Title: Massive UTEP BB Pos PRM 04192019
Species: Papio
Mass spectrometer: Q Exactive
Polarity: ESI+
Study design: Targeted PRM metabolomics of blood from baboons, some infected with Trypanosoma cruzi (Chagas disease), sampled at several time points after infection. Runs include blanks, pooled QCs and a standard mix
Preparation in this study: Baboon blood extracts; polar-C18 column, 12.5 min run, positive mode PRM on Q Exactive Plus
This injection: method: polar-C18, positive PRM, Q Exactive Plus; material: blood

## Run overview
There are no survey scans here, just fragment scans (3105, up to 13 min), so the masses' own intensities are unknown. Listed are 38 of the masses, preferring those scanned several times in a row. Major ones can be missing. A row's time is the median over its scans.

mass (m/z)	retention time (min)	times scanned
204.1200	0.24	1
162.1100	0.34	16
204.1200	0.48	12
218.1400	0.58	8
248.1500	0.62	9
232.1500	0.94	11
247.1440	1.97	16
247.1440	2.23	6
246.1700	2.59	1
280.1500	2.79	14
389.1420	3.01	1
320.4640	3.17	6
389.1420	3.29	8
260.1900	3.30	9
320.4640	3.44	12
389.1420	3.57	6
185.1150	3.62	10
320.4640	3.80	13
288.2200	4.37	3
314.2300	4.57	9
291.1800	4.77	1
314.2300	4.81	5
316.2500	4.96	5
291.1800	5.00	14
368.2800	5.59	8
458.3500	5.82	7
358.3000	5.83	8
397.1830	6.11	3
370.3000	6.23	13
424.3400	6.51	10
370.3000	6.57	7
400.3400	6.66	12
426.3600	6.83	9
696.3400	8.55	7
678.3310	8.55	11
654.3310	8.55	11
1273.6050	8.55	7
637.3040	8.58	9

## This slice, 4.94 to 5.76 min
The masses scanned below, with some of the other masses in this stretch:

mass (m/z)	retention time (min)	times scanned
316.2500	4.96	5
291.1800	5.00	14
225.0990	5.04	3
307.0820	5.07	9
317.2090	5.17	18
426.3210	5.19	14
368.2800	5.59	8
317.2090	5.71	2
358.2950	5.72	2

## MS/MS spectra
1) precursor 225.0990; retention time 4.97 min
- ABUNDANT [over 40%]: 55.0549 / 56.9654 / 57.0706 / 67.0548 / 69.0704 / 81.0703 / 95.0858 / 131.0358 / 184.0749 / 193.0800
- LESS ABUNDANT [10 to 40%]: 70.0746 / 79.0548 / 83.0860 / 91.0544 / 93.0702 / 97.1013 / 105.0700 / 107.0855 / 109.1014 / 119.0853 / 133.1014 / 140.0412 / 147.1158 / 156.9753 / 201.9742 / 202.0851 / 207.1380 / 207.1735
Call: Fragments with one fitting formula: 133.1014 C10H13+, 109.1014 C8H13+, 105.0700 C8H9+, 95.0858 C7H11+, 93.0702 C7H9+, 91.0544 C7H7+, 83.0860 C6H11+, 81.0703 C6H9+, 79.0548 C6H7+, 69.0704 C5H9+, 67.0548 C5H7+, 57.0706 C4H9+, 55.0549 C4H7+. Commonly read as 91.0544 (benzyl or tropylium), though other structures fit. Formula: undetermined. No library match.

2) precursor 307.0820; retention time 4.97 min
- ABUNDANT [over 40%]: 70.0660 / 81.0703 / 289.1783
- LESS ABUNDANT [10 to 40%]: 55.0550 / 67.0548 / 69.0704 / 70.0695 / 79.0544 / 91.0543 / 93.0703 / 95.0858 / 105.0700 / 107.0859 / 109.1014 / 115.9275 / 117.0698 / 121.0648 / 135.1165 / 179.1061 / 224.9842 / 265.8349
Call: Best ion formula, uncertain: C16H11N4O3+. The call may need more than this one scan.

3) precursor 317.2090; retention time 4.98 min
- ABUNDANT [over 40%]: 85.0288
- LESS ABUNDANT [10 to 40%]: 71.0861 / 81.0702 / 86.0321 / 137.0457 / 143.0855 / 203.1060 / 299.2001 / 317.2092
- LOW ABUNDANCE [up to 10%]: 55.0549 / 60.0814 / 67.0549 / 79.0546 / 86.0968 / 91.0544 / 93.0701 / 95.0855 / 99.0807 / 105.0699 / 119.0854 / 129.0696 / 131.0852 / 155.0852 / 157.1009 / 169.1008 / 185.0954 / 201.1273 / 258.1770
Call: C20H29O3+; most likely C20H28O3 as [M+H]+. No structure assigned.
Annotated peaks: m/z 55.0549 C4H7+ | m/z 67.0549 C5H7+ | m/z 71.0861 C5H11+ | m/z 79.0546 C6H7+ | m/z 81.0702 C6H9+ | m/z 85.0288 C4H5O2+ | m/z 91.0544 C7H7+ | m/z 99.0807 C6H11O+ | m/z 105.0699 C8H9+ | m/z 129.0696 C10H9+ | m/z 131.0852 C10H11+ | m/z 143.0855 C11H11+ | m/z 185.0954 C13H13O+ | m/z 201.1273 C14H17O+ | m/z 203.1060 C13H15O2+ | m/z 299.2001 C20H27O2+ (loss of H2O) | m/z 317.2092 C20H29O3+ (precursor)

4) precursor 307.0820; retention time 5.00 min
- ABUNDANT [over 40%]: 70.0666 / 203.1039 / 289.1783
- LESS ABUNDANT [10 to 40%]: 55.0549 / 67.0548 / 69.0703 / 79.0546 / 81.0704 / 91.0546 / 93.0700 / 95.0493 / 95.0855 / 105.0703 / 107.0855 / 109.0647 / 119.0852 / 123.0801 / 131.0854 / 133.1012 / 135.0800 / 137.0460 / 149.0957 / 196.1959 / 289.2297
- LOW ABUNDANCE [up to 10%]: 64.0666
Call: Best ion formula, uncertain: C16H11N4O3+. The call may need more than this one scan.

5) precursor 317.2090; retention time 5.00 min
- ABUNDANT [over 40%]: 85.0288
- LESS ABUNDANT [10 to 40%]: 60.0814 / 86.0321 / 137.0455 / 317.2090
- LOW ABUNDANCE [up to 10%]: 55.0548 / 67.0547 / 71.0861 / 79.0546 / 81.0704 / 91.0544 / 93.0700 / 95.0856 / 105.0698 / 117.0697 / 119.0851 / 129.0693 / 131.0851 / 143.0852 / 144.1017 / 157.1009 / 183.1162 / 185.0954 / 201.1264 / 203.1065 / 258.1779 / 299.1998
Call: C20H29O3+; most likely C20H28O3 as [M+H]+. No structure assigned.
Annotated peaks: m/z 71.0861 C5H11+ | m/z 79.0546 C6H7+ | m/z 81.0704 C6H9+ | m/z 85.0288 C4H5O2+ | m/z 143.0852 C11H11+ | m/z 203.1065 C13H15O2+ | m/z 299.1998 C20H27O2+ (loss of H2O) | m/z 317.2090 C20H29O3+ (precursor)

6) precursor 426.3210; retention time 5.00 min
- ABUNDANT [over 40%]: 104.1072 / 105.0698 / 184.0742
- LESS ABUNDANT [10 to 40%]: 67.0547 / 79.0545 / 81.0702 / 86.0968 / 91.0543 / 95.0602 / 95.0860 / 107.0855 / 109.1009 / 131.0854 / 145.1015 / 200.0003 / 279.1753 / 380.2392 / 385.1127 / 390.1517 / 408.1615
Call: Fragments with one fitting formula: 145.1015 C11H13+, 104.1072 C5H14NO+, 95.0860 C7H11+, 91.0543 C7H7+, 86.0968 C5H12N+, 81.0702 C6H9+, 79.0545 C6H7+, 67.0547 C5H7+. Commonly read as 104.1072 (choline), 91.0543 (benzyl or tropylium), though other structures fit. Formula: undetermined. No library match.

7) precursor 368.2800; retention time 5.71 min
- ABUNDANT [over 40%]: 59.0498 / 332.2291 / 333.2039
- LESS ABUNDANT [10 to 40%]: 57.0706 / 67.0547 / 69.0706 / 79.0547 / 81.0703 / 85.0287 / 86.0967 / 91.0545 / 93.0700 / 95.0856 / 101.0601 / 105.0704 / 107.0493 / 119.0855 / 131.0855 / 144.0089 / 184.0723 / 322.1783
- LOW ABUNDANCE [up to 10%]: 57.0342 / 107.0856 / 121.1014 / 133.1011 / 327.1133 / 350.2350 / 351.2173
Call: Composition C21H38NO4+; not identified further. Likely class: Fatty Acyls.
Annotated peaks: m/z 57.0342 C3H5O+ | m/z 57.0706 C4H9+ | m/z 59.0498 C3H7O+ | m/z 67.0547 C5H7+ | m/z 69.0706 C5H9+ | m/z 79.0547 C6H7+ | m/z 81.0703 C6H9+ | m/z 85.0287 C4H5O2+ | m/z 86.0967 C5H12N+ | m/z 91.0545 C7H7+ | m/z 93.0700 C7H9+ | m/z 95.0856 C7H11+ | m/z 101.0601 C5H9O2+ | m/z 105.0704 C8H9+ | m/z 107.0493 C7H7O+ | m/z 107.0856 C8H11+ | m/z 119.0855 C9H11+ | m/z 121.1014 C9H13+ | m/z 131.0855 C10H11+ | m/z 133.1011 C10H13+

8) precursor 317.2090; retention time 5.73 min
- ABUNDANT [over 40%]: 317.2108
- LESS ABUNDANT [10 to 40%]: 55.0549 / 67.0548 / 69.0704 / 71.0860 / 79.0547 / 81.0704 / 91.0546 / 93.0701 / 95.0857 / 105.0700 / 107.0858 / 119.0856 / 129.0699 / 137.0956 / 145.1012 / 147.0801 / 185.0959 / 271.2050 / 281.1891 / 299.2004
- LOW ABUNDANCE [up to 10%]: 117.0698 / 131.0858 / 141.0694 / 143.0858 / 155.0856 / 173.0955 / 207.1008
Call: Composition C20H29O3+; not identified further.
Annotated peaks: m/z 55.0549 C4H7+ | m/z 67.0548 C5H7+ | m/z 69.0704 C5H9+ | m/z 71.0860 C5H11+ | m/z 79.0547 C6H7+ | m/z 81.0704 C6H9+ | m/z 91.0546 C7H7+ | m/z 93.0701 C7H9+ | m/z 95.0857 C7H11+ | m/z 105.0700 C8H9+ | m/z 107.0858 C8H11+ | m/z 117.0698 C9H9+ | m/z 119.0856 C9H11+ | m/z 129.0699 C10H9+ | m/z 131.0858 C10H11+ | m/z 137.0956 C9H13O+ | m/z 141.0694 C11H9+ | m/z 143.0858 C11H11+ | m/z 145.1012 C11H13+ | m/z 147.0801 C10H11O+ | m/z 155.0856 C12H11+ | m/z 173.0955 C12H13O+ | m/z 185.0959 C13H13O+ | m/z 207.1008 C12H15O3+ | m/z 271.2050 C19H27O+ (loss of CH2O2) | m/z 281.1891 C20H25O+ (loss of 2 H2O) | m/z 299.2004 C20H27O2+ (loss of H2O) | m/z 317.2108 C20H29O3+ (precursor)

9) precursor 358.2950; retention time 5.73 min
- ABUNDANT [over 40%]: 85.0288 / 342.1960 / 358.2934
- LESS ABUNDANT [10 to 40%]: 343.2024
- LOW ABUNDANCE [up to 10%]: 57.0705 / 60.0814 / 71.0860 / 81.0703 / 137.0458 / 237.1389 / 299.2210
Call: [M+H]+ of CAR 13:0, C20H39NO4 (rule-based lipid annotation). Branching and the place of the chain on the backbone are not determined.
Annotated peaks: m/z 57.0705 C4H9+ | m/z 60.0814 C3H10N+ | m/z 85.0288 C4H5O2+ | m/z 299.2210 C17H31O4+ (loss of C3H9N) | m/z 358.2934 C20H40NO4+ (precursor)

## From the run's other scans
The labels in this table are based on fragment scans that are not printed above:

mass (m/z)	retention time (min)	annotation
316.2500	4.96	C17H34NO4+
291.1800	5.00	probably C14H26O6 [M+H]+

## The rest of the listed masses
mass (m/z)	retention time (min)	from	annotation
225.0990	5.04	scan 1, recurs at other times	unlabelled (perhaps background, or a peak's tail)
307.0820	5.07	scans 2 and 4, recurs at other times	tentatively C16H11N4O3+ (perhaps background, or a peak's tail)
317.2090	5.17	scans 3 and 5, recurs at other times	probably C20H28O3 [M+H]+ (perhaps background, or a peak's tail)
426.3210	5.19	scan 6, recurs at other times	unlabelled (perhaps background, or a peak's tail)
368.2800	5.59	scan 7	C21H38NO4+
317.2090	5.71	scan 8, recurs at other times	C20H29O3+ (perhaps background, or a peak's tail)
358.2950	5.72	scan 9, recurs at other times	CAR 13:0, C20H39NO4 [M+H]+ (perhaps background, or a peak's tail)